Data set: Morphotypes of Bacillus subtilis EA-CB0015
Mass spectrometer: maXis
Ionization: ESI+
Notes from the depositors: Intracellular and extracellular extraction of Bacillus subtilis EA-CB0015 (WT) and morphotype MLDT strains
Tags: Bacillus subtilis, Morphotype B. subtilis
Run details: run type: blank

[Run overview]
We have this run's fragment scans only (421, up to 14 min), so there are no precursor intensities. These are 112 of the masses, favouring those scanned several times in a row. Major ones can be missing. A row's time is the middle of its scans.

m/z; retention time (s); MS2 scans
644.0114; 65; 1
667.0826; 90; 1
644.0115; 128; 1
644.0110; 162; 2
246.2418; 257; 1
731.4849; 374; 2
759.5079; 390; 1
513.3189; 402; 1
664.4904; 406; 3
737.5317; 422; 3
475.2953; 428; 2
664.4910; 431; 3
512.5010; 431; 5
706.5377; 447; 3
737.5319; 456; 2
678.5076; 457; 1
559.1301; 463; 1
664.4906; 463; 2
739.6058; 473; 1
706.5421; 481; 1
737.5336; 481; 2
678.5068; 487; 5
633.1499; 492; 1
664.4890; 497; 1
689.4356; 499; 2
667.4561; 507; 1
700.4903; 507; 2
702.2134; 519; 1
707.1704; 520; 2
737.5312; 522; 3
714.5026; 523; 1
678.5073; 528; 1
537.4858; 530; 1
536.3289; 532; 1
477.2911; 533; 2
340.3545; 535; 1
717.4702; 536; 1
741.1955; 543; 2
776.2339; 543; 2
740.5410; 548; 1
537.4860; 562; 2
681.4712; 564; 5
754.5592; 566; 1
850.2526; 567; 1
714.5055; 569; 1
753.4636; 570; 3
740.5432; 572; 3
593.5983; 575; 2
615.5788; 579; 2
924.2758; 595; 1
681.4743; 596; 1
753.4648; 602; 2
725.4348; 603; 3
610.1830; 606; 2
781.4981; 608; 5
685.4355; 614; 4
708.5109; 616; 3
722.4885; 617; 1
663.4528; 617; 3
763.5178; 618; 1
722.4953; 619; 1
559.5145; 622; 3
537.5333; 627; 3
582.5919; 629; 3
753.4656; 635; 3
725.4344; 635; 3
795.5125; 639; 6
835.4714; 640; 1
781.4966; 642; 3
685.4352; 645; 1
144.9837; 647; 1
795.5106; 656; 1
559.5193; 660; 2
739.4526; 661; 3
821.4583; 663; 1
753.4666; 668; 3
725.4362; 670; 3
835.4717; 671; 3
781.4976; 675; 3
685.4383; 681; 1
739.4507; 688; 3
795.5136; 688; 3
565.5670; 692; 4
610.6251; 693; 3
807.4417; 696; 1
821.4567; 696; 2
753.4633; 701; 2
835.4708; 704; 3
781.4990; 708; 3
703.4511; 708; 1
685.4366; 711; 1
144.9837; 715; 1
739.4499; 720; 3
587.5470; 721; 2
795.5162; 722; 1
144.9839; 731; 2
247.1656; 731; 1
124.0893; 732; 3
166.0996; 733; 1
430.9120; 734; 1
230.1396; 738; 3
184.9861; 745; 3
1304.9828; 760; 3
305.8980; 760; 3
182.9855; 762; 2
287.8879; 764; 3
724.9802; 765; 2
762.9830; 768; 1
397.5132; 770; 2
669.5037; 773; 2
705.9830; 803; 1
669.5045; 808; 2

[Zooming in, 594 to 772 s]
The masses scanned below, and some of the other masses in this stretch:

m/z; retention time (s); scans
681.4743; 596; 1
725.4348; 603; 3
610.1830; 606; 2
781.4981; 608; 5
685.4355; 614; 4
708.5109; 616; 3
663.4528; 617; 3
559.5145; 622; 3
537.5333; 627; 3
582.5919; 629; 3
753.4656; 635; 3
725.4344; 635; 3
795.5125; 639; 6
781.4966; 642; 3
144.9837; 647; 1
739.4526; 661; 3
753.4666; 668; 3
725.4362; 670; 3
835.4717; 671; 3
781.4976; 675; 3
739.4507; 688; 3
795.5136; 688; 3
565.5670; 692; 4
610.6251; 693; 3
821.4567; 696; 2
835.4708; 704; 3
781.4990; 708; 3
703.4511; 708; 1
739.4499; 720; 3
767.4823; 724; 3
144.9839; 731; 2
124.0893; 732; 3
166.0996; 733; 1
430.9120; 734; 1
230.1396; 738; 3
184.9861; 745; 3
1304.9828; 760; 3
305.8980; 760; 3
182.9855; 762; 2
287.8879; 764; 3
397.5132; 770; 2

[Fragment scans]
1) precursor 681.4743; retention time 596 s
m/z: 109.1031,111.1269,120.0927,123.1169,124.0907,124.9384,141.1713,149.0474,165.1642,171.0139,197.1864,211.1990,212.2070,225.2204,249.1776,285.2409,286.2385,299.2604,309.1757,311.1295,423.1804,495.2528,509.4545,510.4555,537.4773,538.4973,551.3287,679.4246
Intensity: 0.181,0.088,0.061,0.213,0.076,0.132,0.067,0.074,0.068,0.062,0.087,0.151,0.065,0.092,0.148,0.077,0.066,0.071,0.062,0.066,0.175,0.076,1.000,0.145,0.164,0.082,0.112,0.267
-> By mass alone: 165.1642 C12H21+. No formula scored well. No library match.

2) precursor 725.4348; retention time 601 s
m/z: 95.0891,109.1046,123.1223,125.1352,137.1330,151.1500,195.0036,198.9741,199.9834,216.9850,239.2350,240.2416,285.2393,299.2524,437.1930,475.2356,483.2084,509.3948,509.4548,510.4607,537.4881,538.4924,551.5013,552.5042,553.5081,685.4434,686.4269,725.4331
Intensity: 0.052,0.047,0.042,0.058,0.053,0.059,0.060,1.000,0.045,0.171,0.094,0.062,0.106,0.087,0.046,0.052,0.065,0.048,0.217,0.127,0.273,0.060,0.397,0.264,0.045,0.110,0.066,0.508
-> By mass alone: 151.1500 C11H19+, 137.1330 C10H17+. No formula scored well. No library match.

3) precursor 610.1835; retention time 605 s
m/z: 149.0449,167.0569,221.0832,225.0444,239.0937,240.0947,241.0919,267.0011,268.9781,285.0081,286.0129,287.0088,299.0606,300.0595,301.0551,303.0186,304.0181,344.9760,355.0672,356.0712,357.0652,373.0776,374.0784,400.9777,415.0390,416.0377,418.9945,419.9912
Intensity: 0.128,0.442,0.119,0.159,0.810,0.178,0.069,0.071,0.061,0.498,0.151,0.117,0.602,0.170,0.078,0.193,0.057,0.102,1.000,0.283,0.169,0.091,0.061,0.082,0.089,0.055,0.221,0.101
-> Likely siloxane background ion.

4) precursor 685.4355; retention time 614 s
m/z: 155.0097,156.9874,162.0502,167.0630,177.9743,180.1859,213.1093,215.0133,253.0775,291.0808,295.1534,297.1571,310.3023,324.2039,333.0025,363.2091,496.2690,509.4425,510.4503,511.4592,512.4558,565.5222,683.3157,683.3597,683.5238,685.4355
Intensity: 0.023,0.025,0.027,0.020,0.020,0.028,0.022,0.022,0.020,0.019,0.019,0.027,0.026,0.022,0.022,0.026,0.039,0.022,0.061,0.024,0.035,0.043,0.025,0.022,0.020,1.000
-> Composition C42H63NaO4P+; not identified further. Another ion of the same compound would help confirm this.

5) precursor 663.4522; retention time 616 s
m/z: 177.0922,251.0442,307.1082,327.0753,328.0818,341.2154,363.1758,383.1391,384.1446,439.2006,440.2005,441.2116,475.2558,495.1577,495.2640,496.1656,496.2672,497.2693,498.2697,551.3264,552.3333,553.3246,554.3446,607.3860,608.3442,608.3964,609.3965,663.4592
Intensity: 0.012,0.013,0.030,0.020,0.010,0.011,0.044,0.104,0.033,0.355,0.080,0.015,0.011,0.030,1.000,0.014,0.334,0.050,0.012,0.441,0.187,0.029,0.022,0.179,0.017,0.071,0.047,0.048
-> Assigned product ions: 551.3264 C34H48O4P+, 495.2640 C30H40O4P+, 439.2006 C26H32O4P+. Tris(2,4-di-tert-butylphenyl)phosphate, C42H63O4P, [M+H]+, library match (level 2). SMILES CC(C)(C)c1ccc(OP(=O)(Oc2ccc(C(C)(C)C)cc2C(C)(C)C)Oc2ccc(C(C)(C)C)cc2C(C)(C)C)c(C(C)(C)C)c1 No standard was run, so an isomer is possible. Belongs to Organic acids and derivatives > Organic phosphoric acids and derivatives.

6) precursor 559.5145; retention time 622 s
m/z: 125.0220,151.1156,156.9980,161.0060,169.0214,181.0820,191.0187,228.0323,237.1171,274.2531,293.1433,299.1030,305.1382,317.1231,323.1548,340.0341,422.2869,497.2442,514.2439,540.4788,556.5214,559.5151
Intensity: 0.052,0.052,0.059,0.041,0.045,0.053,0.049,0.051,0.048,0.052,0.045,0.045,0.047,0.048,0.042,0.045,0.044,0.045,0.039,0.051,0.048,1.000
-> Composition C34H68N2NaO2+; not identified further. Another ion of the same compound would help confirm this.

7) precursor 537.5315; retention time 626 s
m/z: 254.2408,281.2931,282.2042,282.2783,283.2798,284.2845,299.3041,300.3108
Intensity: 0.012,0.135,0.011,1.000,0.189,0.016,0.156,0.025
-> Assigned ions: 299.3041 C18H39N2O+, 282.2783 C18H36NO+. Tentatively N-[2-(hexadecanoylamino)ethyl]hexadecanamide, CCCCCCCCCCCCCCCC(=O)NCCNC(=O)CCCCCCCCCCCCCCC or a related isomer (C34H68N2O2, [M+H]+). Likely class: Fatty Acyls.

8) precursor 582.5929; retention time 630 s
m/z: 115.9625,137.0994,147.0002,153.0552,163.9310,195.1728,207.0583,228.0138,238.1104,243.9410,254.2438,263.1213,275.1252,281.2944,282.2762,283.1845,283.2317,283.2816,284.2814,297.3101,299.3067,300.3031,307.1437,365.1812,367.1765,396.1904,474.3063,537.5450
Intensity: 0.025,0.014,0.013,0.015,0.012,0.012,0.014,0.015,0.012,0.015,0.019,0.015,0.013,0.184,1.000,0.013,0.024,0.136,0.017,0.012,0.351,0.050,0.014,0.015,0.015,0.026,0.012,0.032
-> Assigned ions: 300.3031 C17H38N3O+, 299.3067 C18H39N2O+, 281.2944 C18H37N2+. Tentative composition C36H76N3O2+. Some main peaks are unassigned, so the spectrum may be mixed.

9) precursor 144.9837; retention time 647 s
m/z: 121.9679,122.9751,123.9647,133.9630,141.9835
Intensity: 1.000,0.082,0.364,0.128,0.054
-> Tentative composition C5H2N2NaS+. A better scan would help confirm this. Some main peaks are unassigned, so the spectrum may be mixed.

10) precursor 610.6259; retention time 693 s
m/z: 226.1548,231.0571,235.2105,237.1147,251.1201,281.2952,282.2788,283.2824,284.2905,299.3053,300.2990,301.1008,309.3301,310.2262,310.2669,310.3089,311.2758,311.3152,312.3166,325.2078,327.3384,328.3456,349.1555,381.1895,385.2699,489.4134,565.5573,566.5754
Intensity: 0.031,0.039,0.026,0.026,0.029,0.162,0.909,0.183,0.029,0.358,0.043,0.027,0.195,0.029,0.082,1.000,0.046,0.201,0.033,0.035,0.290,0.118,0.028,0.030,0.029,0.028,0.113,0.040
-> Formula candidates: C38H80N3O2+ 0.09. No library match.

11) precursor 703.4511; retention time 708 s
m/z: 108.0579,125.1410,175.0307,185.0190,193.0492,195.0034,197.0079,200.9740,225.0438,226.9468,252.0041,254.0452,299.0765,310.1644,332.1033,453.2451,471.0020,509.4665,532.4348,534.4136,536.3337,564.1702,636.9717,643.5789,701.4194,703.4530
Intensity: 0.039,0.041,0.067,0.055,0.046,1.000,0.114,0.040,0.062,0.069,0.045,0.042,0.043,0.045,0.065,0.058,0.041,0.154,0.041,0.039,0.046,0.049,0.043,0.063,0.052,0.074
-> Tentative composition C35H69NaO10P+.

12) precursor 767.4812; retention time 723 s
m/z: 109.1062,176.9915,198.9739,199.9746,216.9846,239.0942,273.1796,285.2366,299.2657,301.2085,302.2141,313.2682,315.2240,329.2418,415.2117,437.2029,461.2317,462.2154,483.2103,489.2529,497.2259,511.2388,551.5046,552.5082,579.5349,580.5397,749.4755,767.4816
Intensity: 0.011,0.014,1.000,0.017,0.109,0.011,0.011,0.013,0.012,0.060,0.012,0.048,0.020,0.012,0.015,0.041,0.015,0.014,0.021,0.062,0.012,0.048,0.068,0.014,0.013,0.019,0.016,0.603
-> Tentative composition C40H73NaO10P+. A better scan would help confirm this.

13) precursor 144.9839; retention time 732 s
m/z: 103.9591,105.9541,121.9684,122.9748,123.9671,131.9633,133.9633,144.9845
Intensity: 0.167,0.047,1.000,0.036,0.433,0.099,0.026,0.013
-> Tentative composition C5H2N2NaS+. The call may need more than this one scan. Some main peaks are unassigned, so the spectrum may be mixed.

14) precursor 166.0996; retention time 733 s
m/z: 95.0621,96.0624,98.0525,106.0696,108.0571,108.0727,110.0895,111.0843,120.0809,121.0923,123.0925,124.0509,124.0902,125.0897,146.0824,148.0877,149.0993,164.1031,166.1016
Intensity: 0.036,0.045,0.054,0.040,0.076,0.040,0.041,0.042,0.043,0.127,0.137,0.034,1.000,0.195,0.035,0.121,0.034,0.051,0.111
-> Mass differences fit C2H2O to 124.0902. By mass alone: 123.0925 C7H11N2+. No formula scored well. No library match.

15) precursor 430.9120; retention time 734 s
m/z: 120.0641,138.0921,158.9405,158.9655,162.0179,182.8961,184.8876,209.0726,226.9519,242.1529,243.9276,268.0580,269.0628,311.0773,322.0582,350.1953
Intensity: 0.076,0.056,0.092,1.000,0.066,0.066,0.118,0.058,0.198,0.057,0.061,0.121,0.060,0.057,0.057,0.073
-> Likely salt cluster ion.

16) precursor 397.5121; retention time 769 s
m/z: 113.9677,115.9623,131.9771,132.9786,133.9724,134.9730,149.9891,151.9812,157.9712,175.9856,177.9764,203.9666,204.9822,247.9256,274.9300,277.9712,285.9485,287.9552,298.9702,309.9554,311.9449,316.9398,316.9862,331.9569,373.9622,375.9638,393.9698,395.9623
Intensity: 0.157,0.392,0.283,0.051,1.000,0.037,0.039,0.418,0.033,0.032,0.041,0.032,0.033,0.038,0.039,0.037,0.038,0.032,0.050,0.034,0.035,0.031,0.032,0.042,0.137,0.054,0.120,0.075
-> Likely inorganic or metal-containing ion.

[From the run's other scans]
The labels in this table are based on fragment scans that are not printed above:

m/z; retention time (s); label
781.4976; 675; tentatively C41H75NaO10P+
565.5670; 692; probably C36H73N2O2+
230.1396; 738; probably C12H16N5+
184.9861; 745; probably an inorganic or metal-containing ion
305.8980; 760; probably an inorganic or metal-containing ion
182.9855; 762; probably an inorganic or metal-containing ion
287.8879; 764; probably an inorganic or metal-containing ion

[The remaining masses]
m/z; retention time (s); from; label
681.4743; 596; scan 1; unassigned
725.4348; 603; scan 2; unassigned
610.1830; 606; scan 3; probably a siloxane background ion
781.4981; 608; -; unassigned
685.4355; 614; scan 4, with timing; probably [M+Na]+ of the molecule that gives 663.4528 (putatively Tris(2,4-di-tert-butylphenyl)phosphate), usually a lab contaminant
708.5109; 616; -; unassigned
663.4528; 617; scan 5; putatively Tris(2,4-di-tert-butylphenyl)phosphate, C42H63O4P [M+H]+, usually a lab contaminant
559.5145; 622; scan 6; probably C34H68N2NaO2+
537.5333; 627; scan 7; tentatively N-[2-(hexadecanoylamino)ethyl]hexadecanamide or an isomer, C34H68N2O2 [M+H]+, usually a lab contaminant
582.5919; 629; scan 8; tentatively C36H76N3O2+ (the spectrum may be mixed)
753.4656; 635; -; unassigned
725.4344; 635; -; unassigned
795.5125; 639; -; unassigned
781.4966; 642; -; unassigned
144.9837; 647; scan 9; tentatively C5H2N2NaS+ (the spectrum may be mixed)
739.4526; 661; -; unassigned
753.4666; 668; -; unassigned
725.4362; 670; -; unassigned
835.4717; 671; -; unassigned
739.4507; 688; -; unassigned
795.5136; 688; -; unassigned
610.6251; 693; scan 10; unassigned
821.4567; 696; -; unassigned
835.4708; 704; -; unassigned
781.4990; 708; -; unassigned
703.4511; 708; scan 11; tentatively C35H69NaO10P+
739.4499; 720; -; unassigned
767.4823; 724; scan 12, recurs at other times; tentatively C40H73NaO10P+ (perhaps background, or a peak's tail)
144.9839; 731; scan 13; tentatively C5H2N2NaS+ (the spectrum may be mixed)
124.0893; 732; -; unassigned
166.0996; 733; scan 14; unassigned
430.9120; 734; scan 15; probably a salt cluster ion
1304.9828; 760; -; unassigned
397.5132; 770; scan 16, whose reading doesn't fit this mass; unassigned

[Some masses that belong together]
- At 617 s, 2 masses probably come from one molecule, putatively Tris(2,4-di-tert-butylphenyl)phosphate (C42H63O4P), usually a lab contaminant: 663.4528 [M+H]+ and 685.4355 [M+Na]+.